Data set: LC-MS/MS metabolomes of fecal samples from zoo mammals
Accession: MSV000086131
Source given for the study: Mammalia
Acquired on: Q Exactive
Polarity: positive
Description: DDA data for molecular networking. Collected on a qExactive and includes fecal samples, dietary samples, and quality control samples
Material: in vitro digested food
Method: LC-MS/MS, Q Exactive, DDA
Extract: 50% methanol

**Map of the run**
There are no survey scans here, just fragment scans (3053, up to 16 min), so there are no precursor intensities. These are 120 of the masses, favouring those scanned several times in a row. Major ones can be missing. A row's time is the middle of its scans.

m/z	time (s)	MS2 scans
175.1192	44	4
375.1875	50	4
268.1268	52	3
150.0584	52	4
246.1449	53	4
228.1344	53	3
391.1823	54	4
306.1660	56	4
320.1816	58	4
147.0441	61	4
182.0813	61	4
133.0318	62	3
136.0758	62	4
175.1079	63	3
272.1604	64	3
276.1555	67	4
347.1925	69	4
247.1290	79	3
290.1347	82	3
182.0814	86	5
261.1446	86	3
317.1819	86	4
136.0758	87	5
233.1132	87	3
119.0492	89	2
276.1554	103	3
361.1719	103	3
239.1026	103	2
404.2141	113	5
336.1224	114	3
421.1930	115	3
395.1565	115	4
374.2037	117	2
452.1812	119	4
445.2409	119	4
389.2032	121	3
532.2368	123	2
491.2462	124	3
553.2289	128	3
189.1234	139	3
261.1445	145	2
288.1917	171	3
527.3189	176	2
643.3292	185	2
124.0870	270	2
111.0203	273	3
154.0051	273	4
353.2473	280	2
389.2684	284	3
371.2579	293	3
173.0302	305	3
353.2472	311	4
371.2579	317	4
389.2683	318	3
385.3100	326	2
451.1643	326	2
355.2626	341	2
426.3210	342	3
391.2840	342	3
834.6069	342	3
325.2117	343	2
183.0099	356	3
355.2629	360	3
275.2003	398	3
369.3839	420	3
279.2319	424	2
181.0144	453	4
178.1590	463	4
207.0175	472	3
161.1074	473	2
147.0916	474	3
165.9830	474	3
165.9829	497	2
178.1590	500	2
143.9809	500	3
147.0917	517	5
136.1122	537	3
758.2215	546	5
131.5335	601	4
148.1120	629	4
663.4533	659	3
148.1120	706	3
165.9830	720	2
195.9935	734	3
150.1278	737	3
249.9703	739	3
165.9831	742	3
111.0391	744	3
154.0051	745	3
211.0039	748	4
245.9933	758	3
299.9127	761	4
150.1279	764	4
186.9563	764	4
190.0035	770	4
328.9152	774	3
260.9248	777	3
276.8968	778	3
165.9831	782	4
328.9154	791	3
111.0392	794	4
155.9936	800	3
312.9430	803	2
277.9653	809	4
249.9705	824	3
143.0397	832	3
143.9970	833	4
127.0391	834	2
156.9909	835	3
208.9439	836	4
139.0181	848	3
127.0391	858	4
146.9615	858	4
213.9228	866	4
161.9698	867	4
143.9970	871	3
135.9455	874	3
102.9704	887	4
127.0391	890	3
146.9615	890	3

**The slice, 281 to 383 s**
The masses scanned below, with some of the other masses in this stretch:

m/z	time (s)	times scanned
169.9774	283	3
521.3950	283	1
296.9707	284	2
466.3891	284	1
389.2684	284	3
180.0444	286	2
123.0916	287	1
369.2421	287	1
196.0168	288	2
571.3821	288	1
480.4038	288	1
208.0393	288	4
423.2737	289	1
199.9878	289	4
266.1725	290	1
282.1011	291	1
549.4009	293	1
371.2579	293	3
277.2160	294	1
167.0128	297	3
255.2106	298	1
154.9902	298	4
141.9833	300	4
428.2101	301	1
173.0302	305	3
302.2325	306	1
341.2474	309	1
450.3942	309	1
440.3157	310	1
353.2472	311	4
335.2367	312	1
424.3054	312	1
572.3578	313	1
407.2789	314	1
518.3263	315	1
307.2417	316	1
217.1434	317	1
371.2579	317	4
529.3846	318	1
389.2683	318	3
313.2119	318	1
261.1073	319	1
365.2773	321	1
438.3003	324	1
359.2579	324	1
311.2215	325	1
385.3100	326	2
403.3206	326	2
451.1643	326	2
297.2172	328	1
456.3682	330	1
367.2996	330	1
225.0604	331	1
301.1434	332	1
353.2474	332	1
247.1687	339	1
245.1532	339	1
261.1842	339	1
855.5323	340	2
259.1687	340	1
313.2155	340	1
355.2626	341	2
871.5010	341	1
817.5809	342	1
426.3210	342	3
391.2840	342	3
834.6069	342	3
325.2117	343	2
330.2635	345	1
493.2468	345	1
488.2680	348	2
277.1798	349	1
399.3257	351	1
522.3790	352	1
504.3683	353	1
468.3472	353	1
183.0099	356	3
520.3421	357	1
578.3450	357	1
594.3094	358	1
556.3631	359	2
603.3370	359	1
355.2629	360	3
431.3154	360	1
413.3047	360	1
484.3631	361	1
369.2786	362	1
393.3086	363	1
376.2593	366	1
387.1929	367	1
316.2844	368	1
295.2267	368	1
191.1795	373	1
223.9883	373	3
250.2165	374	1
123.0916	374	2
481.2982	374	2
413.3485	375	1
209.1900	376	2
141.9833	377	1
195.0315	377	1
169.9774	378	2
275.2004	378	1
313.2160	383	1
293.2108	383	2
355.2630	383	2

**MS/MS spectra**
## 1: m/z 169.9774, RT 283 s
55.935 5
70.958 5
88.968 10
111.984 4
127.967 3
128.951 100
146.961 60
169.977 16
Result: Reads as inorganic or metal-containing ion.

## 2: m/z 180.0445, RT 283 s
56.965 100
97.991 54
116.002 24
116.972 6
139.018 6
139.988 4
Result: Reads as calcium adduct ion (CaC6H10N3O+).

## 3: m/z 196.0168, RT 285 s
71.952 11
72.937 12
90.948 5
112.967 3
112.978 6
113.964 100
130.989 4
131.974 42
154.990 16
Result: Reads as inorganic or metal-containing ion.

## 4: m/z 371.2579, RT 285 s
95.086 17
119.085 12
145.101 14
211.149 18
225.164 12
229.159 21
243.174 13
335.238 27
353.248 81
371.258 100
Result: Likely 3-Dehydrocholic acid, CC(CCC(=O)O)C1CCC2C3C(O)CC4CC(=O)CCC4(C)C3CC(O)C12C or a close isomer (C24H38O5, [M+H-2H2O]+).
Chance of each structure:
3-Dehydrocholic acid, CC(CCC(=O)O)C1CCC2C3C(O)CC4CC(=O)CCC4(C)C3CC(O)C12C as [M+H-2H2O]+, p=5%
3-Oxo-5beta-chola-7,11-dien-24-oic Acid, CC(CCC(=O)O)C1CCC2C3=CCC4CC(=O)CCC4(C)C3C=CC21C as [M+H]+, p=5%
CC(CCC(=O)O)C1CCC2C3CCC4CC(O)CC(=O)C4(C)C3CC(O)C12C as [M+H-2H2O]+, p=4%
something else, p=86%
Assigned peaks:
371.258: C24H35O3+ precursor
353.248: C24H33O2+ loss of H2O
243.174: C17H23O+
229.159: C16H21O+
225.164: C17H21+
211.149: C16H19+
145.101: C11H13+
119.085: C9H11+
95.086: C7H11+

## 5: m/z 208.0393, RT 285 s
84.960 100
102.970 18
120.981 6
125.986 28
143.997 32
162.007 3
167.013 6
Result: Reads as calcium adduct ion (CaC7H10N3O2+).

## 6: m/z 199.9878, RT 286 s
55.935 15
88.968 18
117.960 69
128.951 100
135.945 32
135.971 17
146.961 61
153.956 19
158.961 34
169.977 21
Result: Reads as inorganic or metal-containing ion.

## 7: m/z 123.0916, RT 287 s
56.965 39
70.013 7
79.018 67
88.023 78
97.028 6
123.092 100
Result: Best ion formula, uncertain: C7H11N2+. This spectrum alone may not be enough to confirm it. Some main peaks are unassigned, so the spectrum may be mixed.

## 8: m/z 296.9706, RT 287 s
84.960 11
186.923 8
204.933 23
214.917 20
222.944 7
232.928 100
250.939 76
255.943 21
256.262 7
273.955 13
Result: Reads as inorganic or metal-containing ion.

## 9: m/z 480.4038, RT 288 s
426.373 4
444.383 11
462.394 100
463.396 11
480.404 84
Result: Best ion formula, uncertain: C29H54NO4+.
Assigned peaks:
480.404: C29H54NO4+ precursor
462.394: C29H52NO3+ loss of H2O
444.383: C29H50NO2+ loss of 2 H2O

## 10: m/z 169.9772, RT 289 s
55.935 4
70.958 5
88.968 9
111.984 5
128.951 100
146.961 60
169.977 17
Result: Reads as inorganic or metal-containing ion.

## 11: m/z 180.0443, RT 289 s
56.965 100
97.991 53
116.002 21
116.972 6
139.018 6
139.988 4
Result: Reads as calcium adduct ion (CaC6H10N3O+).

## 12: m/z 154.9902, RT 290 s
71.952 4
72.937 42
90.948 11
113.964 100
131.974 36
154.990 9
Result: Reads as inorganic or metal-containing ion.

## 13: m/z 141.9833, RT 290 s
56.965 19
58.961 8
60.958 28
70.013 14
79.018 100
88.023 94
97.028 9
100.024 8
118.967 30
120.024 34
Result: Fragments with one fitting formula: 79.018 C5H3O+.

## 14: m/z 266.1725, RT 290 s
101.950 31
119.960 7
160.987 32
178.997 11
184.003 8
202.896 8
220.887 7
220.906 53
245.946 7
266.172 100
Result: Composition C13H25NNaO3+; not identified further. This ion alone may not settle the call. Some main peaks are unassigned, so the spectrum may be mixed.

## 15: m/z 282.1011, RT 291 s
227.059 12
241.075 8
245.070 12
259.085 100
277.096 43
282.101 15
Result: Reads as metal adduct ion.

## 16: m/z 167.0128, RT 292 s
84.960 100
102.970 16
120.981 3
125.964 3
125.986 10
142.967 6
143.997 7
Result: Reads as inorganic or metal-containing ion.

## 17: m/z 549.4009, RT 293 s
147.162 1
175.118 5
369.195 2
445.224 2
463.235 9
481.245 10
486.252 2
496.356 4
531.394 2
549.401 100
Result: Composition C30H53N4O5+; not identified further.

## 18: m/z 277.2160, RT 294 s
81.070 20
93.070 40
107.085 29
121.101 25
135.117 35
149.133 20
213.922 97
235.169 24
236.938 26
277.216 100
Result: Composition C18H29O2+; not identified further.
Assigned peaks:
277.216: C18H29O2+ precursor
235.169: C15H23O2+ loss of C3H6
149.133: C11H17+
135.117: C10H15+
121.101: C9H13+
107.085: C8H11+
93.070: C7H9+
81.070: C6H9+

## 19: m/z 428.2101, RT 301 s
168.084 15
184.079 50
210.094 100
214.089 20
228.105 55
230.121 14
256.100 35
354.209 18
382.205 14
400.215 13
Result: Best ion formula, uncertain: C21H34NO6S+.
Assigned peaks:
400.215: C20H34NO5S+ loss of CO
382.205: C20H32NO4S+ loss of CH2O2
354.209: C19H32NO3S+ loss of C2H2O3
256.100: C12H18NO3S+
230.121: C11H20NO2S+
228.105: C11H18NO2S+
214.089: C10H16NO2S+
210.094: C11H16NOS+
184.079: C9H14NOS+
168.084: C9H14NS+

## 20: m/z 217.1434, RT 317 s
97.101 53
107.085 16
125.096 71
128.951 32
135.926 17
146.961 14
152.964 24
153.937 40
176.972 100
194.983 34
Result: Composition C11H21O4+; not identified further. Some main peaks are unassigned, so the spectrum may be mixed.

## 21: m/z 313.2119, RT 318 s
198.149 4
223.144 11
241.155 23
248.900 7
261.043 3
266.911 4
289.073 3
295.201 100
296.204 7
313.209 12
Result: Likely formula C16H28N2O4 ([M+H]+, ion C16H29N2O4+).
Assigned peaks:
313.209: C16H29N2O4+ precursor
295.201: C16H27N2O3+ loss of H2O
241.155: C12H21N2O3+ loss of C4H8O
223.144: C12H19N2O2+ loss of C4H10O2

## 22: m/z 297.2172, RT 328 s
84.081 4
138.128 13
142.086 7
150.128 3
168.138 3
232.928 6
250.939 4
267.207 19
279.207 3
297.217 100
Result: Best ion formula, uncertain: C16H29N2O3+.
Assigned peaks:
297.217: C16H29N2O3+ precursor
279.207: C16H27N2O2+ loss of H2O
267.207: C15H27N2O2+ loss of CH2O
168.138: C10H18NO+
150.128: C10H16N+
142.086: C7H12NO2+
138.128: C9H16N+
84.081: C5H10N+

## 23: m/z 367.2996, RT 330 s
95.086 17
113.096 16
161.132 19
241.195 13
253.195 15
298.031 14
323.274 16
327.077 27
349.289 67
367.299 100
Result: Composition C26H39O+; not identified further. Class: Steroids and steroid derivatives.
Assigned peaks:
367.299: C26H39O+ precursor
349.289: C26H37+ loss of H2O
323.274: C24H35+ loss of C2H4O
253.195: C19H25+
241.195: C18H25+
161.132: C12H17+
113.096: C7H13O+
95.086: C7H11+

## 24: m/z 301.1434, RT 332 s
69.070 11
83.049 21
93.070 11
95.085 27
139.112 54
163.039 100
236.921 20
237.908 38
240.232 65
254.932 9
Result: Best ion formula, uncertain: C18H21O4+.
Assigned peaks:
163.039: C9H7O3+
139.112: C9H15O+
95.085: C7H11+
93.070: C7H9+
83.049: C5H7O+
69.070: C5H9+

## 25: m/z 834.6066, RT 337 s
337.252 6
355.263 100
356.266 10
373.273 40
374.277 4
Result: Best ion formula, uncertain: C48H84NO10+.
Assigned peaks:
373.273: C24H37O3+
355.263: C24H35O2+
337.252: C24H33O+

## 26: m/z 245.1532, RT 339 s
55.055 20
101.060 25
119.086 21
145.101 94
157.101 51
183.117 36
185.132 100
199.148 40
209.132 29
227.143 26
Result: Composition C16H21O2+; not identified further.
Assigned peaks:
227.143: C16H19O+ loss of H2O
209.132: C16H17+ loss of 2 H2O
199.148: C15H19+ loss of CH2O2
185.132: C14H17+ loss of C2H4O2
183.117: C14H15+ loss of C2H6O2
157.101: C12H13+ loss of C4H8O2
145.101: C11H13+
119.086: C9H11+
101.060: C5H9O2+
55.055: C4H7+

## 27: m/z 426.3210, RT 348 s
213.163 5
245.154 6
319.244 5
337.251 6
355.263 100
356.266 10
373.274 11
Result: Neutral formula C24H40O5 ([M+NH4]+); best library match cholic acid, SMILES CC(CCC(=O)O)C1CCC2C3C(O)CC4CC(O)CCC4(C)C3CC(O)C12C.
Assigned peaks:
355.263: C24H35O2+
337.251: C24H33O+
213.163: C16H21+

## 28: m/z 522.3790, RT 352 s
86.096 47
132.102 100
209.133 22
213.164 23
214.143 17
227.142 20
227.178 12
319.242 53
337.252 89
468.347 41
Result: Leucocholic acid, CC(C)CC(NC(=O)CCC(C)C1CCC2C3C(O)CC4CC(O)CCC4(C)C3CC(O)C12C)C(=O)O or a close isomer (C30H51NO6, [M+H]+).
Chance of each structure for C30H51NO6 [M+H]+:
Leucocholic acid, CC(C)CC(NC(=O)CCC(C)C1CCC2C3C(O)CC4CC(O)CCC4(C)C3CC(O)C12C)C(=O)O, p=8%
Ile-CA, CCC(C)C(NC(=O)CCC(C)C1CCC2C3C(O)CC4CC(O)CCC4(C)C3CC(O)C12C)C(=O)O, p=6%
CC(CCC(=O)NCCCCCC(=O)O)C1CCC2C3C(O)CC4CC(O)CCC4(C)C3CC(O)C12C, p=6%
CCC(C)C(NC(=O)CCC(C)C1CCC2C3CC(O)C4CC(O)CCC4(C)C3CC(O)C12C)C(=O)O, p=3%
COC(=O)C(NC(=O)CCC(C)C1CCC2C3C(O)CC4CC(O)CCC4(C)C3CC(O)C12C)C(C)C, p=3%
something else, p=74%
Assigned peaks:
468.347: C30H46NO3+ loss of 3 H2O
227.178: C17H23+
227.142: C16H19O+
214.143: C11H20NO3+
213.164: C16H21+
209.133: C16H17+
132.102: C6H14NO2+
86.096: C5H12N+

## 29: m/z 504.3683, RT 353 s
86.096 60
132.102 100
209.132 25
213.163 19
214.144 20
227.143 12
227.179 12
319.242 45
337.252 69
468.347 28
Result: Comes out with scan 28, and together they fit one molecule, C30H51NO6, as [M+H]+ there and [M+H-H2O]+ here. The ion is then C30H50NO5+.
Assigned peaks:
468.347: C30H46NO3+ loss of 2 H2O
227.179: C17H23+
227.143: C16H19O+
214.144: C11H20NO3+
213.163: C16H21+
209.132: C16H17+
132.102: C6H14NO2+
86.096: C5H12N+

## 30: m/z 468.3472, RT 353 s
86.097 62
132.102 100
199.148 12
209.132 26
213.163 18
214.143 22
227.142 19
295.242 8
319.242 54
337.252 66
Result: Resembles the [M+H-2H2O]+ spectrum of Ile-DCA (CCC(C)C(NC(=O)CCC(C)C1CCC2C3CCC4CC(O)CCC4(C)C3CC(O)C12C)C(=O)O, m/z 470.3629); the precursor differs by -H2. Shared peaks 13, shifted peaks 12. That gives C30H46NO3+. The link is tentative.
Assigned peaks:
337.252: C24H33O+
319.242: C24H31+
295.242: C22H31+
227.142: C16H19O+
214.143: C11H20NO3+
213.163: C16H21+
209.132: C16H17+
199.148: C15H19+
132.102: C6H14NO2+
86.097: C5H12N+

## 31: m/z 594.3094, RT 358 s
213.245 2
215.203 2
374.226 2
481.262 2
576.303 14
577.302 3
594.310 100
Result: Formula only (level 4): C31H41FN7O2P, [M+H]+.
Assigned peaks:
594.310: C31H42FN7O2P+ precursor
374.226: C22H33NO2P+

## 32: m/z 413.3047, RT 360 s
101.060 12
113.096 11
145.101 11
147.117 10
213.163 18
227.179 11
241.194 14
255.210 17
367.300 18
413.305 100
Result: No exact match. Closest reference: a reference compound, CC(C=CC(=O)O)C1CCC2C3CCC4CC(O)CCC4(C)C3CC(O)C12C ([M+H-2H2O]+ 355.2632), shifted by +58.0419 (+C3H6O). 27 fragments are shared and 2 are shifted. That gives C27H41O3+. The scaffold is a hypothesis.
Assigned peaks:
413.305: C27H41O3+ precursor
367.300: C26H39O+ loss of CH2O2
255.210: C19H27+
241.194: C18H25+
227.179: C17H23+
213.163: C16H21+
147.117: C11H15+
145.101: C11H13+

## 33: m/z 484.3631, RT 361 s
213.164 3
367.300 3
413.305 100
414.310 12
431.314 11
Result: Likely formula C27H46O6 ([M+NH4]+, ion C27H50NO6+).
Chance of each structure for C27H46O6 [M+NH4]+:
CC(CCC(O)C(C)C(=O)O)C1CCC2C3C(O)CC4CC(O)CCC4(C)C3CC(O)C12C, p=24%
CC(CCCC(CO)C(=O)O)C1CCC2C3C(O)CC4CC(O)CCC4(C)C3CC(O)C12C, p=13%
CC(CC(O)CC(C)C1CCC2C3C(O)CC4CC(O)CCC4(C)C3CC(O)C12C)C(=O)O, p=4%
CC(CCCC(C)C1CCC2C3C(O)CC4CC(O)C(O)CC4(C)C3CC(O)C12C)C(=O)O, p=3%
something else, p=56%
Assigned peaks:
431.314: C27H43O4+ loss of 2 H2O + NH3
413.305: C27H41O3+

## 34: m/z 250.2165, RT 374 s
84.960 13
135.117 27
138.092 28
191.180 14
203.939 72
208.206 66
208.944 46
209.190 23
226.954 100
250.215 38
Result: Composition C16H28NO+; not identified further.

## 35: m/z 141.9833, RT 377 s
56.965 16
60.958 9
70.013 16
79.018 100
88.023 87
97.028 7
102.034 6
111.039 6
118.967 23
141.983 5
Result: Reads as inorganic or metal-containing ion. A better scan would help confirm this.

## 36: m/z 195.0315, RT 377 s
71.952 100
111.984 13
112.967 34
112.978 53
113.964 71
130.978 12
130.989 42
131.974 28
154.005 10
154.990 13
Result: Reads as inorganic or metal-containing ion.

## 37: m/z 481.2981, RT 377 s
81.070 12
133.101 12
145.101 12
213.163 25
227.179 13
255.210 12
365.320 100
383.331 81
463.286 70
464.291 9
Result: Best ion formula, uncertain: C27H45O5S+. Class: Steroids and steroid derivatives.
Assigned peaks:
463.286: C27H43O4S+ loss of H2O
383.331: C27H43O+ loss of H2O4S
255.210: C19H27+
227.179: C17H23+
213.163: C16H21+
145.101: C11H13+
133.101: C10H13+
81.070: C6H9+

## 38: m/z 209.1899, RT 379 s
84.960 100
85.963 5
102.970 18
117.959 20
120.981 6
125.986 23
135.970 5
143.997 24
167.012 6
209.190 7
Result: Composition C14H25O+; not identified further. A better scan would help confirm this. Some main peaks are unassigned, so the spectrum may be mixed.

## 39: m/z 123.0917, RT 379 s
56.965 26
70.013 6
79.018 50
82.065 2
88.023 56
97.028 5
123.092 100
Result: Best ion formula, uncertain: C7H11N2+. This spectrum alone may not be enough to confirm it.

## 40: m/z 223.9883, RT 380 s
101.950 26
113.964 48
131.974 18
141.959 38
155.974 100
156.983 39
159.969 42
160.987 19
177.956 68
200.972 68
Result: Reads as inorganic or metal-containing ion.

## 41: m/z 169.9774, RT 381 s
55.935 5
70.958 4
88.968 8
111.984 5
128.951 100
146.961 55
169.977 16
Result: Reads as inorganic or metal-containing ion.

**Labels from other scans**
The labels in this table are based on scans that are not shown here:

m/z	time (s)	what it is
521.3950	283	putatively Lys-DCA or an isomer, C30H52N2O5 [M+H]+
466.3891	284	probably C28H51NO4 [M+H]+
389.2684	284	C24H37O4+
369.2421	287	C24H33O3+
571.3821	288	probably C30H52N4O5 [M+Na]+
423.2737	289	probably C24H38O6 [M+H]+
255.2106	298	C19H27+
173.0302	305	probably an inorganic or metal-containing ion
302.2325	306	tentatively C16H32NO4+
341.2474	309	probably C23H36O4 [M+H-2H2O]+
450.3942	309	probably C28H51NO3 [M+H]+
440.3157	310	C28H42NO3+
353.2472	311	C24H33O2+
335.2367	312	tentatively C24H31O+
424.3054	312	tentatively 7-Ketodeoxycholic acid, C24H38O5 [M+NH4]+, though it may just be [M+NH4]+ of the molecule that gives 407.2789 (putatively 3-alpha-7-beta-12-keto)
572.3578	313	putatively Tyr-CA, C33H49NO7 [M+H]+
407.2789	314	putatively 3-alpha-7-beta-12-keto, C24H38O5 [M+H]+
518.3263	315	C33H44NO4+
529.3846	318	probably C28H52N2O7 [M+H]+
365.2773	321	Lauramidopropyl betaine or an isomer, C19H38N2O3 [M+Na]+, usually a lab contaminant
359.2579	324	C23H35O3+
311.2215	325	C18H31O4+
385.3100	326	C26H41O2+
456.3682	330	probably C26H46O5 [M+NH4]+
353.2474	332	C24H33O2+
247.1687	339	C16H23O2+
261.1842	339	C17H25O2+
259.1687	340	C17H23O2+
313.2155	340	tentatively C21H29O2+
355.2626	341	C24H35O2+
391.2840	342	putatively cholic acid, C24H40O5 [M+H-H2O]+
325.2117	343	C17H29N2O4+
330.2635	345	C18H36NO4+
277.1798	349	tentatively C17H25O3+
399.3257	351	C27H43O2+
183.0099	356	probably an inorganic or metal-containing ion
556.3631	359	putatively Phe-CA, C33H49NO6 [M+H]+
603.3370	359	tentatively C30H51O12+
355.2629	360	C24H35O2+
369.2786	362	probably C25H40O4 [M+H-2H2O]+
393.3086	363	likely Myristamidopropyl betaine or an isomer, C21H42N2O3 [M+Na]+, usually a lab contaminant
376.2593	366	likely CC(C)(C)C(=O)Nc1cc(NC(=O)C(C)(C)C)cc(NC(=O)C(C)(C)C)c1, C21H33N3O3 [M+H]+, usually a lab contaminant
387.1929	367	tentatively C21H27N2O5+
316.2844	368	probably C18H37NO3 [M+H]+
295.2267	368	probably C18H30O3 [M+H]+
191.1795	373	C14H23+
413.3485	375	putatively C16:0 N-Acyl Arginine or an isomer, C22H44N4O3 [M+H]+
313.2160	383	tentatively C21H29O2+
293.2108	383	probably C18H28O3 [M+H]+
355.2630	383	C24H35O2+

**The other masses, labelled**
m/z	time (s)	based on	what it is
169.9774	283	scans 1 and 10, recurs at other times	probably an inorganic or metal-containing ion (perhaps background, or a peak's tail)
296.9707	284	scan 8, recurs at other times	probably an inorganic or metal-containing ion (perhaps background, or a peak's tail)
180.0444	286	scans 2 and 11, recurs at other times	probably a calcium adduct ion (perhaps background, or a peak's tail)
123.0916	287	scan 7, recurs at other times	tentatively C7H11N2+ (the spectrum may be mixed) (perhaps background, or a peak's tail)
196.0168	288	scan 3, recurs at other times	probably an inorganic or metal-containing ion (perhaps background, or a peak's tail)
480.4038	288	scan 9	tentatively C29H54NO4+
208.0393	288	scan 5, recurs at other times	probably a calcium adduct ion (perhaps background, or a peak's tail)
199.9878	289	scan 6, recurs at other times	probably an inorganic or metal-containing ion (perhaps background, or a peak's tail)
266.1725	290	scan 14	probably C13H25NNaO3+ (the spectrum may be mixed)
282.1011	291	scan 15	probably a metal adduct ion
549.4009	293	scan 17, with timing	probably [M+H]+ of the molecule that gives 571.3821 (C30H52N4O5)
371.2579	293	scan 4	likely 3-Dehydrocholic acid or an isomer, C24H38O5 [M+H-2H2O]+
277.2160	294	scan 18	C18H29O2+
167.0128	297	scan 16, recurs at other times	probably an inorganic or metal-containing ion (perhaps background, or a peak's tail)
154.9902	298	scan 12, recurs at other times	probably an inorganic or metal-containing ion (perhaps background, or a peak's tail)
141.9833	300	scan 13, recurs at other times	no label (perhaps background, or a peak's tail)
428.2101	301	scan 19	tentatively C21H34NO6S+
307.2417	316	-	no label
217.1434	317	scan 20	probably C11H21O4+ (the spectrum may be mixed)
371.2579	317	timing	probably [M+H-2H2O]+ of the molecule that gives 407.2789 (putatively 3-alpha-7-beta-12-keto)
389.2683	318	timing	probably [M+H-H2O]+ of the molecule that gives 407.2789 (putatively 3-alpha-7-beta-12-keto)
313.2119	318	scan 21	probably C16H28N2O4 [M+H]+
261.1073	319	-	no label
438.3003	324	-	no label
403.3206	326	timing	probably [M+H-2H2O]+ of the molecule that gives 456.3682 (C26H46O5)
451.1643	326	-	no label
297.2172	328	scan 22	tentatively C16H29N2O3+
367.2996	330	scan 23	C26H39O+
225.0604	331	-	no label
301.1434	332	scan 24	tentatively C18H21O4+
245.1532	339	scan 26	C16H21O2+
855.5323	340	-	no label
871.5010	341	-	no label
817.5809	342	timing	probably [2M+H]+ of the molecule that gives 426.3210 (putatively cholic acid)
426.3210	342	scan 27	putatively cholic acid, C24H40O5 [M+NH4]+
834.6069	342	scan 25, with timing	probably [2M+NH4]+ of the molecule that gives 426.3210 (putatively cholic acid)
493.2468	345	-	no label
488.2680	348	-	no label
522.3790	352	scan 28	Leucocholic acid or an isomer, C30H51NO6 [M+H]+
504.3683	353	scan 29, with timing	probably [M+H-H2O]+ of the molecule that gives 522.3790 (Leucocholic acid or an isomer)
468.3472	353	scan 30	C30H46NO3+
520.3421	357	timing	probably [M+H-2H2O]+ of the molecule that gives 556.3631 (putatively Phe-CA)
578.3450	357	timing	probably [M+Na]+ of the molecule that gives 556.3631 (putatively Phe-CA)
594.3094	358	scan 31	probably C31H41FN7O2P [M+H]+
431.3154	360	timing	probably [M+H-2H2O]+ of the molecule that gives 484.3631 (C27H46O6)
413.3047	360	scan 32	C27H41O3+
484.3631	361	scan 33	probably C27H46O6 [M+NH4]+
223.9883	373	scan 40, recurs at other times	probably an inorganic or metal-containing ion (perhaps background, or a peak's tail)
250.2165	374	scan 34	probably C16H28NO+
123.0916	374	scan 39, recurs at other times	tentatively C7H11N2+ (perhaps background, or a peak's tail)
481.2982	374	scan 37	tentatively C27H45O5S+
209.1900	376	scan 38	probably C14H25O+ (the spectrum may be mixed)
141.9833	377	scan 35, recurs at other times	probably an inorganic or metal-containing ion (perhaps background, or a peak's tail)
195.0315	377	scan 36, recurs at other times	probably an inorganic or metal-containing ion (perhaps background, or a peak's tail)
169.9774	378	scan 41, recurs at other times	probably an inorganic or metal-containing ion (perhaps background, or a peak's tail)
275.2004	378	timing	probably [M+H-H2O]+ of the molecule that gives 293.2108 (C18H28O3)

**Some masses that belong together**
- At 288 s, 2 masses probably come from one molecule, C30H52N4O5: 571.3821 [M+Na]+ and 549.4009 [M+H]+.
- At 314 s, 3 masses probably come from one molecule, putatively 3-alpha-7-beta-12-keto (C24H38O5): 407.2789 [M+H]+, 389.2683 [M+H-H2O]+ and 371.2579 [M+H-2H2O]+.
- At 330 s, 2 masses probably come from one molecule, C26H46O5: 456.3682 [M+NH4]+ and 403.3206 [M+H-2H2O]+.
- At 342 s, 3 masses probably come from one molecule, putatively cholic acid (C24H40O5): 426.3210 [M+NH4]+, 817.5809 [2M+H]+ and 834.6069 [2M+NH4]+.
- At 352 s, 2 masses probably come from one molecule, Leucocholic acid or an isomer (C30H51NO6): 522.3790 [M+H]+ and 504.3683 [M+H-H2O]+.
- At 359 s, 3 masses probably come from one molecule, putatively Phe-CA (C33H49NO6): 556.3631 [M+H]+, 578.3450 [M+Na]+ and 520.3421 [M+H-2H2O]+.
- At 361 s, 2 masses probably come from one molecule, C27H46O6: 484.3631 [M+NH4]+ and 431.3154 [M+H-2H2O]+.
- At 383 s, 2 masses probably come from one molecule, C18H28O3: 293.2108 [M+H]+ and 275.2004 [M+H-H2O]+.